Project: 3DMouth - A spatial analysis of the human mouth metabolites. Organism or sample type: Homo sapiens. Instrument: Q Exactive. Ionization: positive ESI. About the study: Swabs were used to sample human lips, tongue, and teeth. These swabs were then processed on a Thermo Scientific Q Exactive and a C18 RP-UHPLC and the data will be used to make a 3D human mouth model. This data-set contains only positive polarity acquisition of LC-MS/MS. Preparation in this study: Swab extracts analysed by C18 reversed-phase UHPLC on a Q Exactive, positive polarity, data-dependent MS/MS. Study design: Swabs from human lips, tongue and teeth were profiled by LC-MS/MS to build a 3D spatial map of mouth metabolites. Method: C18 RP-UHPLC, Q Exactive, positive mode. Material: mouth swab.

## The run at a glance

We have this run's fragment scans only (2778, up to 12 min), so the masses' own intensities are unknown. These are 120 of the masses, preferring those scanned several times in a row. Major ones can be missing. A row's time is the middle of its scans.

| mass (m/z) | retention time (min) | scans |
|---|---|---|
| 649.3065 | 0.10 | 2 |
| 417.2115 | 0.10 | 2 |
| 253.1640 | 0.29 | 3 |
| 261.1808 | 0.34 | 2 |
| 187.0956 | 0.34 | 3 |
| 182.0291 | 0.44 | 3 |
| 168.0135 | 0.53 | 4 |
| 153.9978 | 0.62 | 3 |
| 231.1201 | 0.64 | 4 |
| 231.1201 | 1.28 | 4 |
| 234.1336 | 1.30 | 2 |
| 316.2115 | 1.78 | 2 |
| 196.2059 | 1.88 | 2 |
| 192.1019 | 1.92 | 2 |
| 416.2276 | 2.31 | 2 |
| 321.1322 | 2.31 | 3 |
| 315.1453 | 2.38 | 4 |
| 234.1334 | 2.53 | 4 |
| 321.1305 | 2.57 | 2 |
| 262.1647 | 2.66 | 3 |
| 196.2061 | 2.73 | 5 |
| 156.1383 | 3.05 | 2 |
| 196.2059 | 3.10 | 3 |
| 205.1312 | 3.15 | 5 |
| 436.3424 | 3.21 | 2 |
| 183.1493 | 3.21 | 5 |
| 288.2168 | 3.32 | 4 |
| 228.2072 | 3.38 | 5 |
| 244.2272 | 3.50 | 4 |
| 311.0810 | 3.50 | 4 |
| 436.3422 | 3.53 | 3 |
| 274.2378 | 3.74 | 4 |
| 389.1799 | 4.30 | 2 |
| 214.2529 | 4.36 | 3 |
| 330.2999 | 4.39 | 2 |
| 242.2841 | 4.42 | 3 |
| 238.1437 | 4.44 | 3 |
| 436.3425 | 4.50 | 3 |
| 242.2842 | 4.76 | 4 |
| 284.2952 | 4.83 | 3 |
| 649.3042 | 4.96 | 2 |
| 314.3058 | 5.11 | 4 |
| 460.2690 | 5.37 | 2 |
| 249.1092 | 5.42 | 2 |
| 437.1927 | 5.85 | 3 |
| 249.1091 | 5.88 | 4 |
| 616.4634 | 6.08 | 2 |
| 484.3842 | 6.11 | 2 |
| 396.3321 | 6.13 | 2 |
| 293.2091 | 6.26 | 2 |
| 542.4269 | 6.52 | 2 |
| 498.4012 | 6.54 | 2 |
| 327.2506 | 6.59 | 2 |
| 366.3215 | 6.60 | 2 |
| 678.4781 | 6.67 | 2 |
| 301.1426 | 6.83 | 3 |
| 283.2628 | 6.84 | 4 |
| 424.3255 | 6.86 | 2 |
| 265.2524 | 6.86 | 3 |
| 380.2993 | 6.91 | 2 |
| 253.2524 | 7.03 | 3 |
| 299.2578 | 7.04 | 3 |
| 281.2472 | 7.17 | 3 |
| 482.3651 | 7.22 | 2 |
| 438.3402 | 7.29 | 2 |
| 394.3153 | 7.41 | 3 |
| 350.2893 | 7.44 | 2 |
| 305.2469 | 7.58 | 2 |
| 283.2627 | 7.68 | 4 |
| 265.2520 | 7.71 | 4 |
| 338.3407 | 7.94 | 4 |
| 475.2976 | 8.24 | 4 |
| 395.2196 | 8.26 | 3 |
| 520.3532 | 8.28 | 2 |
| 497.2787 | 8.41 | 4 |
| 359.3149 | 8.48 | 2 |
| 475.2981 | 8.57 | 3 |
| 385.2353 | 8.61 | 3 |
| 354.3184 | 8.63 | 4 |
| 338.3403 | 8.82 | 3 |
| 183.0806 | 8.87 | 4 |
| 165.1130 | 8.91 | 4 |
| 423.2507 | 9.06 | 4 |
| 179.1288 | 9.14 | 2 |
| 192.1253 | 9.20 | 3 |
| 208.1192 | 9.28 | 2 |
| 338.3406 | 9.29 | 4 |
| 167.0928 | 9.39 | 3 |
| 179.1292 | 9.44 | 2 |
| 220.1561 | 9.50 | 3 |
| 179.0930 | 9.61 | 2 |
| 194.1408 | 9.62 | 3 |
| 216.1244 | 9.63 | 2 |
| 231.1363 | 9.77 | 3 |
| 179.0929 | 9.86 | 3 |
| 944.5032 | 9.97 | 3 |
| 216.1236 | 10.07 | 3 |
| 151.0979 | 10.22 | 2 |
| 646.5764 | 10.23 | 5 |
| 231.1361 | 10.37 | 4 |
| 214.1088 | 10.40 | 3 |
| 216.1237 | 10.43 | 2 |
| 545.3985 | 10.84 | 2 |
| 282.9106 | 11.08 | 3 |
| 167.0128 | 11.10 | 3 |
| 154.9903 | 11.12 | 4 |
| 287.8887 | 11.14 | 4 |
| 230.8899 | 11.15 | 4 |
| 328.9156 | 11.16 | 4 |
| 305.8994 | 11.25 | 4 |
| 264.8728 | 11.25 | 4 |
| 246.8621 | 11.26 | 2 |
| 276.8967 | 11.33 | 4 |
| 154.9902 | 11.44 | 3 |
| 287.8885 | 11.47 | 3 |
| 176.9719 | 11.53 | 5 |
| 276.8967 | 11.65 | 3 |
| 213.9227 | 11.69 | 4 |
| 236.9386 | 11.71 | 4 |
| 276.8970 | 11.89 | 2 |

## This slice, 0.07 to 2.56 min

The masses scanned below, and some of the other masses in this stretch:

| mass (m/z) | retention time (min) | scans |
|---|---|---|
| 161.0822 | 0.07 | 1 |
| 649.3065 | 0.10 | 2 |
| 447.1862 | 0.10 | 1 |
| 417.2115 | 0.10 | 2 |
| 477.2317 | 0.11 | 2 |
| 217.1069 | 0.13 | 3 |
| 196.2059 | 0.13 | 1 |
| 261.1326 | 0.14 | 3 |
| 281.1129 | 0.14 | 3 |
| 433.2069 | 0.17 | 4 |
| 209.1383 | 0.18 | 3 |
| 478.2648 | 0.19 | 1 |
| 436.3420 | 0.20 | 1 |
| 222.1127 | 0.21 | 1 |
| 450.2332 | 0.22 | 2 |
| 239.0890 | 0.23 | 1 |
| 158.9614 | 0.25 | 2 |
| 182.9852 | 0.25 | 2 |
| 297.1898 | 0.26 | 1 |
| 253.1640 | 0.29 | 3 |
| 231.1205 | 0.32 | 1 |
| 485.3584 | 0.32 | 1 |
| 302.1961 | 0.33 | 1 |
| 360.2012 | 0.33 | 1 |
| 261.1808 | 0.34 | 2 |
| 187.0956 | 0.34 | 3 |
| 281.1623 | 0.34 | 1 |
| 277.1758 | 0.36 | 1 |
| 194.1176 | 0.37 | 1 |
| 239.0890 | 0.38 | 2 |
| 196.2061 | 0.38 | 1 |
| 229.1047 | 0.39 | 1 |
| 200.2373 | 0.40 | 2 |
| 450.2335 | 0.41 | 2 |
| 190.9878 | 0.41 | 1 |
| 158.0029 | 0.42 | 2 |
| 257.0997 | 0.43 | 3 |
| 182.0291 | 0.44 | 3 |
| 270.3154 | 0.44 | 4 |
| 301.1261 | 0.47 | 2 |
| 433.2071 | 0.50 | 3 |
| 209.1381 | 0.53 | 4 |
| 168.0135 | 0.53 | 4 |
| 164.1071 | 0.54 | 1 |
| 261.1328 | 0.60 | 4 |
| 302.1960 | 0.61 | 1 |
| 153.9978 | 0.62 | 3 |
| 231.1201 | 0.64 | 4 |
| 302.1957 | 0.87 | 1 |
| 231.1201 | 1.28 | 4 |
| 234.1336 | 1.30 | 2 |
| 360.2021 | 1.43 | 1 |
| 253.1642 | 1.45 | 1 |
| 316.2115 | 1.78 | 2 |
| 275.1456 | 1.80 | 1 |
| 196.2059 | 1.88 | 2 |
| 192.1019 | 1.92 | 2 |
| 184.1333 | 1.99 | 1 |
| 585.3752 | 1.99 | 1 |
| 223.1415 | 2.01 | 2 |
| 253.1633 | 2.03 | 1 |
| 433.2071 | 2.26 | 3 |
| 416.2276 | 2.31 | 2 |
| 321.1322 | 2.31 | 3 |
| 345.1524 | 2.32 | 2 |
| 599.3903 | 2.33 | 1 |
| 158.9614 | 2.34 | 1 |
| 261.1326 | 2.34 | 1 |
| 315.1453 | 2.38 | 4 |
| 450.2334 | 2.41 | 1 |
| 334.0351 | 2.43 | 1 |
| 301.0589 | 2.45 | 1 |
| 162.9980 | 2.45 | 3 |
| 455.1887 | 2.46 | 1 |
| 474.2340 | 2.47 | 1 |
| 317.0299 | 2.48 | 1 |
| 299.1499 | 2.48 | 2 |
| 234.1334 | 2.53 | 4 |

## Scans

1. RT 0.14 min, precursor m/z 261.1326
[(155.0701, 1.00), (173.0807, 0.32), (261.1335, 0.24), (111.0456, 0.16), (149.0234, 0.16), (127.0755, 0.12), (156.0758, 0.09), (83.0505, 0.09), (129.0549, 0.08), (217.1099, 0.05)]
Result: Probably not a sample metabolite as such: magnesium adduct ion, MgC12H19N3O2+. Confidence 0.65.

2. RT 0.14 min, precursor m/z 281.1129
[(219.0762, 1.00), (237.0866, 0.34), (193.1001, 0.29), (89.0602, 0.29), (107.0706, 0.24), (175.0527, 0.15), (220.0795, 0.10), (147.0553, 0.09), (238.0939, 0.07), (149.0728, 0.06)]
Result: Candidate ion formulas, none certain: C13H17N2O5+ 0.74. The first would be C13H16N2O5 as [M+H]+. Under C13H17N2O5+: assigned ions: 237.0866 C11H13N2O4+, 219.0762 C11H11N2O3+, 193.1001 C10H13N2O2+, 175.0527 C9H7N2O2+, 107.0706 C4H11O3+, 89.0602 C4H9O2+. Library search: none.

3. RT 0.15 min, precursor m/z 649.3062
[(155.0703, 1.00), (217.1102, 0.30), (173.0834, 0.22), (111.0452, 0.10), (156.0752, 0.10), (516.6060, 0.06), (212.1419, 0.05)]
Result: Candidate ion formulas, none certain: C28H50NaO15+ 0.27. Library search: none.

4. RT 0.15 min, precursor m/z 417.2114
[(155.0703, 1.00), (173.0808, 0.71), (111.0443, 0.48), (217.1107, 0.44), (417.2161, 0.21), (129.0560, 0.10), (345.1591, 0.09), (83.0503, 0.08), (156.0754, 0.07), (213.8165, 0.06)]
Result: Assigned product ions: 173.0808 C8H13O4+, 155.0703 C8H11O3+. C20H33O9+; most likely C20H32O9 as [M+H]+. No structure assigned. Confidence 0.72.
Structure candidates for C20H32O9 [M+H]+, most likely first: O=C1CCCCC(=O)OCCOCCOC(=O)CCCCC(=O)OCCCCO1 (in silico), p=0.12; CC1CCOC(=O)CCCCC(=O)OCCOCCOC(=O)CCCCC(=O)O1 (in silico), p=0.03; other, p=0.85

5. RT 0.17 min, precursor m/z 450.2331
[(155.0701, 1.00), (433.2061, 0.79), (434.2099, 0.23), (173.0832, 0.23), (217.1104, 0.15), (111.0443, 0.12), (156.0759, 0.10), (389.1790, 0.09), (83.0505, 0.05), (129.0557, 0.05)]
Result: Neutral losses: NH3 to 433.2061. Likely 1,4,7,14,17,20-hexaoxacyclohexacosane-8,13,21,26-tetrone, O=C1CCCCC(=O)OCCOCCOC(=O)CCCCC(=O)OCCOCCO1 (C20H32O10, [M+NH4]+). Confidence 0.74. Likely class: Carboxylic acids and derivatives.
Structure candidates for C20H32O10 [M+NH4]+, most likely first: 1,4,7,14,17,20-hexaoxacyclohexacosane-8,13,21,26-tetrone, O=C1CCCCC(=O)OCCOCCOC(=O)CCCCC(=O)OCCOCCO1, p=0.74; other, p=0.26

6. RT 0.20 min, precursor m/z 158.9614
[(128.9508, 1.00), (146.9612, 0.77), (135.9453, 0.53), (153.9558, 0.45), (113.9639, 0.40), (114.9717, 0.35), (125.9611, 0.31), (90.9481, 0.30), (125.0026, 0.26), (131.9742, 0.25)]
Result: Reads as salt cluster ion. Confidence 0.80.

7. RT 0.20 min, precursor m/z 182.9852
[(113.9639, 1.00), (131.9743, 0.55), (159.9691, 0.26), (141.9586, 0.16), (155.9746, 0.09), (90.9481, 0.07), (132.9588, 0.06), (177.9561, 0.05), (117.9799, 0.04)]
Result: Reads as inorganic or metal-containing ion. Confidence 0.80.

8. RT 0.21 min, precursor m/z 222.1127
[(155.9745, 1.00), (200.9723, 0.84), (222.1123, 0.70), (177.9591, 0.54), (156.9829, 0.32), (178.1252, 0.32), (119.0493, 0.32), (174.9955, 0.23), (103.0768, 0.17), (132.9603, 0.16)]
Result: Neutral losses: CO2 to 178.1252. Ion formula C12H16NO3+; adduct and structure open. This scan alone may not settle the call. Much of the strong signal is not assigned to this ion.

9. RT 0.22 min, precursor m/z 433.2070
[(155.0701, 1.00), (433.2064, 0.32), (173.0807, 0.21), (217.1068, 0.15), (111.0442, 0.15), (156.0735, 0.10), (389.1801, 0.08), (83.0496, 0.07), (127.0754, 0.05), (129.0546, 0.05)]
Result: Tentatively 1,4,7,14,17,20-hexaoxacyclohexacosane-8,13,21,26-tetrone, O=C1CCCCC(=O)OCCOCCOC(=O)CCCCC(=O)OCCOCCO1 (C20H32O10, [M+H]+). Confidence 0.67. Likely class: Carboxylic acids and derivatives.
Structure candidates for C20H32O10 [M+H]+, most likely first: 1,4,7,14,17,20-hexaoxacyclohexacosane-8,13,21,26-tetrone, O=C1CCCCC(=O)OCCOCCOC(=O)CCCCC(=O)OCCOCCO1, p=0.67; other, p=0.33

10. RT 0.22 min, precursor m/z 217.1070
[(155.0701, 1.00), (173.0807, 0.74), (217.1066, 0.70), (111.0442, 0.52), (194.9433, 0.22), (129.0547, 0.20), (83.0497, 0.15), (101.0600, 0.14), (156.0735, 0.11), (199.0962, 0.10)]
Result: Assigned product ions: 173.0807 C8H13O4+, 155.0701 C8H11O3+, 111.0442 C6H7O2+. Tentative composition C10H17O5+. Confidence 0.86.

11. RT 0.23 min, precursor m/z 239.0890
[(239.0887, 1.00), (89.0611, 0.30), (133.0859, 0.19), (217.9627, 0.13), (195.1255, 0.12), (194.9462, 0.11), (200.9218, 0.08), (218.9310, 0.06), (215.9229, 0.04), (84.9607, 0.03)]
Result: Tentative composition C10H16NaO5+. This ion alone may not settle the call.

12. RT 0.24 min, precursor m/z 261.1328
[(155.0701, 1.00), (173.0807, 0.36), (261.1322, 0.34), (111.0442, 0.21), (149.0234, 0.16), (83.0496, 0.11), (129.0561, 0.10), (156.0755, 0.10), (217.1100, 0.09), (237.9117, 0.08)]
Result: Probably not a sample metabolite as such: magnesium adduct ion, MgC12H19N3O2+. Confidence 0.65.

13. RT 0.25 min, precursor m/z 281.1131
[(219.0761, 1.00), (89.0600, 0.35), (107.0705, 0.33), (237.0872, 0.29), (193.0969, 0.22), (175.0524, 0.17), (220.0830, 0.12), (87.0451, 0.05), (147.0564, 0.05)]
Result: Tentative composition C13H17N2O5+. This scan alone may not settle the call. Confidence 0.65.
Structure candidates for C13H18N2O6 [M+H-H2O]+, most likely first: Cc1ccc(NC(=O)OCCO)cc1NC(=O)OCCO, p=0.18; other, p=0.82

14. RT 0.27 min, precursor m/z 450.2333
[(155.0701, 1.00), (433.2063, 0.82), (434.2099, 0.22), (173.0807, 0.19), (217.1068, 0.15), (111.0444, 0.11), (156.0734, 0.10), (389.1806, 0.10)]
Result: Neutral losses: NH3 to 433.2063. Likely 1,4,7,14,17,20-hexaoxacyclohexacosane-8,13,21,26-tetrone, O=C1CCCCC(=O)OCCOCCOC(=O)CCCCC(=O)OCCOCCO1 (C20H32O10, [M+NH4]+). Confidence 0.74. Likely class: Carboxylic acids and derivatives.
Structure candidates for C20H32O10 [M+NH4]+, most likely first: 1,4,7,14,17,20-hexaoxacyclohexacosane-8,13,21,26-tetrone, O=C1CCCCC(=O)OCCOCCOC(=O)CCCCC(=O)OCCOCCO1, p=0.74; other, p=0.26

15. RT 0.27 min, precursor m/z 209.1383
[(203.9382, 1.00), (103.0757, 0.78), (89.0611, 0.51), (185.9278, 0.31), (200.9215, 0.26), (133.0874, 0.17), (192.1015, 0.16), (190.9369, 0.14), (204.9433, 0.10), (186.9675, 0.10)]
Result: Assigned product ions: 133.0874 C6H13O3+, 103.0757 C5H11O2+, 89.0611 C4H9O2+. Ion formula C9H21O5+; adduct and structure open. Much of the strong signal is not assigned to this ion.

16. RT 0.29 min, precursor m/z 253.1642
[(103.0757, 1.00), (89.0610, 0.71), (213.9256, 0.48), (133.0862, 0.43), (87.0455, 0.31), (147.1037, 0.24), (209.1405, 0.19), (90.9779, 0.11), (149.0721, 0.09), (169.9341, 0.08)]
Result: Tentatively 2,5,8,11,14-Pentaoxahexadecan-16-ol, COCCOCCOCCOCCOCCO or a related isomer (C11H24O6, [M+H]+). Confidence 0.65.
Structure candidates for C11H24O6 [M+H]+, most likely first: 2,5,8,11,14-Pentaoxahexadecan-16-ol, COCCOCCOCCOCCOCCO, p=0.39; other, p=0.61

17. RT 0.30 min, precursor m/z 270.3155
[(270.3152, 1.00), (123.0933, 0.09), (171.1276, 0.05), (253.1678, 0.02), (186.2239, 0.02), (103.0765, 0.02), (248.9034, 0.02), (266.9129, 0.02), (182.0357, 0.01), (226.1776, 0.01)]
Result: Tentative composition C18H40N+.

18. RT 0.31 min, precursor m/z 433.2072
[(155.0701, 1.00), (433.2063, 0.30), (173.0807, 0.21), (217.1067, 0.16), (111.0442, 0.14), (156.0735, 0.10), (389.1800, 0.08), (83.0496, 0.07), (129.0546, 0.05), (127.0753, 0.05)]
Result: Tentatively 1,4,7,14,17,20-hexaoxacyclohexacosane-8,13,21,26-tetrone, O=C1CCCCC(=O)OCCOCCOC(=O)CCCCC(=O)OCCOCCO1 (C20H32O10, [M+H]+). Confidence 0.67. Likely class: Carboxylic acids and derivatives.
Structure candidates for C20H32O10 [M+H]+, most likely first: 1,4,7,14,17,20-hexaoxacyclohexacosane-8,13,21,26-tetrone, O=C1CCCCC(=O)OCCOCCOC(=O)CCCCC(=O)OCCOCCO1, p=0.67; other, p=0.33

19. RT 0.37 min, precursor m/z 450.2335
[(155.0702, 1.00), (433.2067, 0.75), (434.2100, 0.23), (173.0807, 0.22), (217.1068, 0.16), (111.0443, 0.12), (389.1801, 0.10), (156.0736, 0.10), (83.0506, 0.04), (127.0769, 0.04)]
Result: Neutral losses: NH3 to 433.2067. Likely 1,4,7,14,17,20-hexaoxacyclohexacosane-8,13,21,26-tetrone, O=C1CCCCC(=O)OCCOCCOC(=O)CCCCC(=O)OCCOCCO1 (C20H32O10, [M+NH4]+). Confidence 0.74. Likely class: Carboxylic acids and derivatives.
Structure candidates for C20H32O10 [M+NH4]+, most likely first: 1,4,7,14,17,20-hexaoxacyclohexacosane-8,13,21,26-tetrone, O=C1CCCCC(=O)OCCOCCOC(=O)CCCCC(=O)OCCOCCO1, p=0.74; other, p=0.26

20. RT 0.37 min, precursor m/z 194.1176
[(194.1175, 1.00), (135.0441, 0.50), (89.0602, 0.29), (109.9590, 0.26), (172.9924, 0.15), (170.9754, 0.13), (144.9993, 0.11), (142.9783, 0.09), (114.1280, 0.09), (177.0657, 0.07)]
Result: Neutral losses: C3H9N to 135.0441. Tentative composition C11H16NO2+.

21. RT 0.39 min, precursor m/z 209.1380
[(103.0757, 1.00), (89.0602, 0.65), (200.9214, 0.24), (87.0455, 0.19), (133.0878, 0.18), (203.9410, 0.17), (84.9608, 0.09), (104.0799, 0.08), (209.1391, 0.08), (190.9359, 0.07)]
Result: Peaks explained: 103.0757 C5H11O2+, 89.0602 C4H9O2+. Likely COCCOCCOCCOCCO (C9H20O5, [M+H]+). Confidence 0.75. Likely class: Organooxygen compounds.
Structure candidates for C9H20O5 [M+H]+, most likely first: COCCOCCOCCOCCO, p=0.75; other, p=0.25

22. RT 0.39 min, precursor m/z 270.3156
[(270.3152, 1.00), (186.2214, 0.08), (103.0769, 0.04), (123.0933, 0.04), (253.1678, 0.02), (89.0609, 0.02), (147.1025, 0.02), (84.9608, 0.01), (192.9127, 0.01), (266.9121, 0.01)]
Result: Tentative composition C18H40N+. This scan alone may not settle the call.

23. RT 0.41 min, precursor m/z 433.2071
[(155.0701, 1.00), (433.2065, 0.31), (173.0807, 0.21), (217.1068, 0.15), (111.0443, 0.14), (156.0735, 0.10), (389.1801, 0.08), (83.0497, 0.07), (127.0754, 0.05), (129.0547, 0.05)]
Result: Tentatively 1,4,7,14,17,20-hexaoxacyclohexacosane-8,13,21,26-tetrone, O=C1CCCCC(=O)OCCOCCOC(=O)CCCCC(=O)OCCOCCO1 (C20H32O10, [M+H]+). Confidence 0.67. Likely class: Carboxylic acids and derivatives.
Structure candidates for C20H32O10 [M+H]+, most likely first: 1,4,7,14,17,20-hexaoxacyclohexacosane-8,13,21,26-tetrone, O=C1CCCCC(=O)OCCOCCOC(=O)CCCCC(=O)OCCOCCO1, p=0.67; other, p=0.33

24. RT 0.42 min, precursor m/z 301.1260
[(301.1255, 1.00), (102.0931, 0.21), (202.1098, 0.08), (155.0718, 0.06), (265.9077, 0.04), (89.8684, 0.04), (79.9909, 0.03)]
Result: Tentative composition C10H17N6O5+. This ion alone may not settle the call. Confidence 0.61.

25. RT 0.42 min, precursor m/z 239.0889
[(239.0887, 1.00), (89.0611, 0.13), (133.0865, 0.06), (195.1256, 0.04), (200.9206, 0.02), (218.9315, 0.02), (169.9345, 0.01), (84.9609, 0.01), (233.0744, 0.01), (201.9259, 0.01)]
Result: Reads as inorganic or metal-containing ion. This scan alone may not settle the call. Confidence 0.78.

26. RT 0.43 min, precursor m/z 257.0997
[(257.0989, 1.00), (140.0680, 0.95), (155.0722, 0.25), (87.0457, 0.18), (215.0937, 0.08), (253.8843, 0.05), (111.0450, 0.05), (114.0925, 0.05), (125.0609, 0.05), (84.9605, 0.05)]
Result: Ion formula C10H18NaO6+; adduct and structure open. This ion alone may not settle the call.

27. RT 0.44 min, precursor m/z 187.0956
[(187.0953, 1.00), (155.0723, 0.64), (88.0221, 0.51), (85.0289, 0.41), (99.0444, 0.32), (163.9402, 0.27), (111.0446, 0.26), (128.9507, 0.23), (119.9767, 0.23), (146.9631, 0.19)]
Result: Tentative composition C9H15O4+.

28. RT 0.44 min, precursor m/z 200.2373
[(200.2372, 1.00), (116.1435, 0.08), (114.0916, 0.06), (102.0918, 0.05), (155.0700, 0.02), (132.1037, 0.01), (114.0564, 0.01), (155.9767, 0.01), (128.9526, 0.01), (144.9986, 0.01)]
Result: Ion formula C13H30N+; adduct and structure open. This scan alone may not settle the call.

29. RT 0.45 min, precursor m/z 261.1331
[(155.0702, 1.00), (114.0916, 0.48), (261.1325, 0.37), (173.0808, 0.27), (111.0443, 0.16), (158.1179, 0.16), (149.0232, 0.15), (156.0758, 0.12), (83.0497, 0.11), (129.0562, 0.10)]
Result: Probably not a sample metabolite as such: magnesium adduct ion, MgC12H19N3O2+. Confidence 0.65.

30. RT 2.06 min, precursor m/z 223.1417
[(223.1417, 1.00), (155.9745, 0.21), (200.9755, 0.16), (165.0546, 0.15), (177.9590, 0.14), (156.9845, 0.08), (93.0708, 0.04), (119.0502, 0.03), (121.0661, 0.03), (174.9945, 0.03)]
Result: Ion formula C10H20N2NaO2+; adduct and structure open. This ion alone may not settle the call.

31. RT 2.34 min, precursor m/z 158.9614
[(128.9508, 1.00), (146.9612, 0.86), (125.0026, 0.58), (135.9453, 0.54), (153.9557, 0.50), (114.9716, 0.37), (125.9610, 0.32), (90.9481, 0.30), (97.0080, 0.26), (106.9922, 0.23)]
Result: Reads as salt cluster ion. Confidence 0.80.

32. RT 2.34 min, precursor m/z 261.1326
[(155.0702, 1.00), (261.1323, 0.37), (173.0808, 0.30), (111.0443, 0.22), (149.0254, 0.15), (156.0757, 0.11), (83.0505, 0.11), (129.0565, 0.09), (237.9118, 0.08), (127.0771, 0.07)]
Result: Probably not a sample metabolite as such: magnesium adduct ion, MgC12H19N3O2+. Confidence 0.65.

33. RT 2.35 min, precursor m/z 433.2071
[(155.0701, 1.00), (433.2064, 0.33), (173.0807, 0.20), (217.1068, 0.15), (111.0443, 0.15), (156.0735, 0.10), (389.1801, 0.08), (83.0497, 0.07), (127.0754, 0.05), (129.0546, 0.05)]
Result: Tentatively 1,4,7,14,17,20-hexaoxacyclohexacosane-8,13,21,26-tetrone, O=C1CCCCC(=O)OCCOCCOC(=O)CCCCC(=O)OCCOCCO1 (C20H32O10, [M+H]+). Confidence 0.67. Likely class: Carboxylic acids and derivatives.
Structure candidates for C20H32O10 [M+H]+, most likely first: 1,4,7,14,17,20-hexaoxacyclohexacosane-8,13,21,26-tetrone, O=C1CCCCC(=O)OCCOCCOC(=O)CCCCC(=O)OCCOCCO1, p=0.67; other, p=0.33

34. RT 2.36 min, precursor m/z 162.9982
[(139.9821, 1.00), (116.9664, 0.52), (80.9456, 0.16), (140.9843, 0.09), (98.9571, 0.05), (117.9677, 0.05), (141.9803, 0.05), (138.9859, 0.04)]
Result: Reads as inorganic or metal-containing ion. Confidence 0.80.

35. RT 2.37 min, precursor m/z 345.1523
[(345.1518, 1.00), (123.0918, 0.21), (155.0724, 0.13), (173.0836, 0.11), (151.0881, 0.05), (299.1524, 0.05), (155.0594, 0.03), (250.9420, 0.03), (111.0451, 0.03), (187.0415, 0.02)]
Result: Tentative composition C16H25O8+. This spectrum alone may not be enough to confirm it.

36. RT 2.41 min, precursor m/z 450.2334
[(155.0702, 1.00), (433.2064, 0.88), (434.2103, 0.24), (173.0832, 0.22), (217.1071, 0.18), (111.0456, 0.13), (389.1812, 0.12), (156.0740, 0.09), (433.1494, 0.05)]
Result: Neutral losses: NH3 to 433.2064. Likely 1,4,7,14,17,20-hexaoxacyclohexacosane-8,13,21,26-tetrone, O=C1CCCCC(=O)OCCOCCOC(=O)CCCCC(=O)OCCOCCO1 (C20H32O10, [M+NH4]+). Confidence 0.74. Likely class: Carboxylic acids and derivatives.
Structure candidates for C20H32O10 [M+NH4]+, most likely first: 1,4,7,14,17,20-hexaoxacyclohexacosane-8,13,21,26-tetrone, O=C1CCCCC(=O)OCCOCCOC(=O)CCCCC(=O)OCCOCCO1, p=0.74; other, p=0.26

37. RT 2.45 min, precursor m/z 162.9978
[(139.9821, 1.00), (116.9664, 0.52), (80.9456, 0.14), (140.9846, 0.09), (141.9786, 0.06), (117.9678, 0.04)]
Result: Reads as inorganic or metal-containing ion. Confidence 0.80.

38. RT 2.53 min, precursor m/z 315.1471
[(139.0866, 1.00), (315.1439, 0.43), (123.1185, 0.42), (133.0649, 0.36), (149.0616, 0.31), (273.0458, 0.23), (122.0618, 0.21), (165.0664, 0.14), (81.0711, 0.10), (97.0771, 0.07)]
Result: Fragments with one fitting formula: 123.1185 C9H15+, 97.0771 C5H9N2+, 81.0711 C6H9+. Candidate ion formulas, none certain: C16H19N4O3+ 0.19. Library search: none.

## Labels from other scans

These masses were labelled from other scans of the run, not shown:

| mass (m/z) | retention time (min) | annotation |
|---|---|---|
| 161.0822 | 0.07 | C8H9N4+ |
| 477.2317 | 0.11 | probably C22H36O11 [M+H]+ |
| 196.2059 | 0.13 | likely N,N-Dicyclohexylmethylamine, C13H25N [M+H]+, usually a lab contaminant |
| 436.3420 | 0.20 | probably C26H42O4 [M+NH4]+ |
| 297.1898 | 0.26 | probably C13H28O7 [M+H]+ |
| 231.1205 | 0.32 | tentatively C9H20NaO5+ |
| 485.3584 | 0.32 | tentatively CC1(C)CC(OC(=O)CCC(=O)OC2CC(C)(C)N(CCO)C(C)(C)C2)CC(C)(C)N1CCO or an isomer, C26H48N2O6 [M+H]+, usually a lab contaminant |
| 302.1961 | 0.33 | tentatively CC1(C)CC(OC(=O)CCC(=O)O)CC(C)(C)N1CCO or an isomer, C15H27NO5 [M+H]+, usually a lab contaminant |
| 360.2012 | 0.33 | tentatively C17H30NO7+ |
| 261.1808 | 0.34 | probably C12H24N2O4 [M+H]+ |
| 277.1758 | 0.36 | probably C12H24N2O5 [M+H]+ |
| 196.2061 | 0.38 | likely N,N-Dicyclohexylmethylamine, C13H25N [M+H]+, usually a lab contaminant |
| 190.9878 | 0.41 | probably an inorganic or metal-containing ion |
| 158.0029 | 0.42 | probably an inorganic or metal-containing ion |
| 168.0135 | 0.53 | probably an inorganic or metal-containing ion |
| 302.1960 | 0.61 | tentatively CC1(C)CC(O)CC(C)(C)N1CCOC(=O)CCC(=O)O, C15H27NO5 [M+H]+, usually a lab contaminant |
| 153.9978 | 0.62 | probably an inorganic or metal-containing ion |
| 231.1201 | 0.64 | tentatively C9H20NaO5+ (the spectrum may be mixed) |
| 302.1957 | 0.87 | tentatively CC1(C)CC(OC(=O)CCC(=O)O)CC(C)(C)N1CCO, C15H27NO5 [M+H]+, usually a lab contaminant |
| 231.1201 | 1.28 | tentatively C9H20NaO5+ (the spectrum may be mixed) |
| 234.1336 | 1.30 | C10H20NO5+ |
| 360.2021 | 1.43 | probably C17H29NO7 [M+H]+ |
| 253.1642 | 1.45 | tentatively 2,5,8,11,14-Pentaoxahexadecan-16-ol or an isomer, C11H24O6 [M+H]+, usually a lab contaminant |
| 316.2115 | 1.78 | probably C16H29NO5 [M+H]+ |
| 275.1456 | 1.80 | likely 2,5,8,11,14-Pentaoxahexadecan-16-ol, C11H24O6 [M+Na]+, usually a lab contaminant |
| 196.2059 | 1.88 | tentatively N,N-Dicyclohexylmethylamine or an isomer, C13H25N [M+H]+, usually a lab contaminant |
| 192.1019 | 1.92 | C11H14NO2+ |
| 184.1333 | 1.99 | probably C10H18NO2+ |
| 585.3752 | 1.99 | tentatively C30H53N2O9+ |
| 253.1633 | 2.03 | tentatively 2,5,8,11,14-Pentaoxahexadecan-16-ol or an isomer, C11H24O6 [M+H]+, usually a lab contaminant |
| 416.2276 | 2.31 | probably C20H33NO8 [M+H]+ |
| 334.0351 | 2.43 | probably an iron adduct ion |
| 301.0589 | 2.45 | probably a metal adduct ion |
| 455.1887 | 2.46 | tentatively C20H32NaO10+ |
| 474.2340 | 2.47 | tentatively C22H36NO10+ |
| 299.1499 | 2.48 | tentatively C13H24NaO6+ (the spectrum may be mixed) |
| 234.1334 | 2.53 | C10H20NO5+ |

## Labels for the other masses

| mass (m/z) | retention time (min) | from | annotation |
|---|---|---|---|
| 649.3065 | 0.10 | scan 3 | unlabelled |
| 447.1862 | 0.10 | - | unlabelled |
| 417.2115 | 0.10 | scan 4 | probably C20H32O9 [M+H]+ |
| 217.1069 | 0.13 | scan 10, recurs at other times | tentatively C10H17O5+ (perhaps background, or a peak's tail) |
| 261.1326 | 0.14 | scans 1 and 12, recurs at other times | probably a magnesium adduct ion (perhaps background, or a peak's tail) |
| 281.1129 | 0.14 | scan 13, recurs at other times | tentatively C13H17N2O5+ (perhaps background, or a peak's tail) |
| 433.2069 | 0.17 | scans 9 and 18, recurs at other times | tentatively 1,4,7,14,17,20-hexaoxacyclohexacosane-8,13,21,26-tetrone, C20H32O10 [M+H]+, usually a lab contaminant (perhaps background, or a peak's tail) |
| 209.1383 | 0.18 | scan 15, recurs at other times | probably C9H21O5+ (the spectrum may be mixed) (perhaps background, or a peak's tail) |
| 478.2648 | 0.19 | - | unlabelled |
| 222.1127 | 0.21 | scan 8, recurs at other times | probably C12H16NO3+ (the spectrum may be mixed) (perhaps background, or a peak's tail) |
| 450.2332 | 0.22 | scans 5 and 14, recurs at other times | likely 1,4,7,14,17,20-hexaoxacyclohexacosane-8,13,21,26-tetrone, C20H32O10 [M+NH4]+, usually a lab contaminant (perhaps background, or a peak's tail) |
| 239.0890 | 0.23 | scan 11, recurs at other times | tentatively C10H16NaO5+ (perhaps background, or a peak's tail) |
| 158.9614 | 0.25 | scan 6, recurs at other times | probably a salt cluster ion (perhaps background, or a peak's tail) |
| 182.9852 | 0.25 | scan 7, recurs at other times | probably an inorganic or metal-containing ion (perhaps background, or a peak's tail) |
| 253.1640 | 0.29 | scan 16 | tentatively 2,5,8,11,14-Pentaoxahexadecan-16-ol or an isomer, C11H24O6 [M+H]+, usually a lab contaminant |
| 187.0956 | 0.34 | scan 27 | tentatively C9H15O4+ |
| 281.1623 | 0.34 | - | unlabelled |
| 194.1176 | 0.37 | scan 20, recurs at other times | tentatively C11H16NO2+ (perhaps background, or a peak's tail) |
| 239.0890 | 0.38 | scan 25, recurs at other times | probably an inorganic or metal-containing ion (perhaps background, or a peak's tail) |
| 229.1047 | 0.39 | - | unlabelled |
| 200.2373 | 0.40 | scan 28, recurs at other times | probably C13H30N+ (perhaps background, or a peak's tail) |
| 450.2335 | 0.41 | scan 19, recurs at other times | likely 1,4,7,14,17,20-hexaoxacyclohexacosane-8,13,21,26-tetrone, C20H32O10 [M+NH4]+, usually a lab contaminant (perhaps background, or a peak's tail) |
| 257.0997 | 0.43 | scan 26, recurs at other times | probably C10H18NaO6+ (perhaps background, or a peak's tail) |
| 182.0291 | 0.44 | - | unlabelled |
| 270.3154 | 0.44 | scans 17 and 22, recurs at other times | tentatively C18H40N+ (perhaps background, or a peak's tail) |
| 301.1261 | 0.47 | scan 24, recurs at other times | tentatively C10H17N6O5+ (perhaps background, or a peak's tail) |
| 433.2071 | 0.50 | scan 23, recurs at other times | tentatively 1,4,7,14,17,20-hexaoxacyclohexacosane-8,13,21,26-tetrone, C20H32O10 [M+H]+, usually a lab contaminant (perhaps background, or a peak's tail) |
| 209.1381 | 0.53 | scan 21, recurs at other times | likely COCCOCCOCCOCCO, C9H20O5 [M+H]+, usually a lab contaminant (perhaps background, or a peak's tail) |
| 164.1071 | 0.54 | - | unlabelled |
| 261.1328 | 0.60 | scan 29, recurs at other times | probably a magnesium adduct ion (perhaps background, or a peak's tail) |
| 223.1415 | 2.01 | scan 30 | probably C10H20N2NaO2+ |
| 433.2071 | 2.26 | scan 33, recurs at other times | tentatively 1,4,7,14,17,20-hexaoxacyclohexacosane-8,13,21,26-tetrone, C20H32O10 [M+H]+, usually a lab contaminant (perhaps background, or a peak's tail) |
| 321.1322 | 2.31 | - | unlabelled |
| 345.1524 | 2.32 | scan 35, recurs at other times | tentatively C16H25O8+ (perhaps background, or a peak's tail) |
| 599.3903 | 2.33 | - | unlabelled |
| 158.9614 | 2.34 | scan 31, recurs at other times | probably a salt cluster ion (perhaps background, or a peak's tail) |
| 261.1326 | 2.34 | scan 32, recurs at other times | probably a magnesium adduct ion (perhaps background, or a peak's tail) |
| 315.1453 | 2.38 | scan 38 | unlabelled |
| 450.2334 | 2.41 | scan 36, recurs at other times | likely 1,4,7,14,17,20-hexaoxacyclohexacosane-8,13,21,26-tetrone, C20H32O10 [M+NH4]+, usually a lab contaminant (perhaps background, or a peak's tail) |
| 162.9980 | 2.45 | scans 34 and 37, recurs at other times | probably an inorganic or metal-containing ion (perhaps background, or a peak's tail) |
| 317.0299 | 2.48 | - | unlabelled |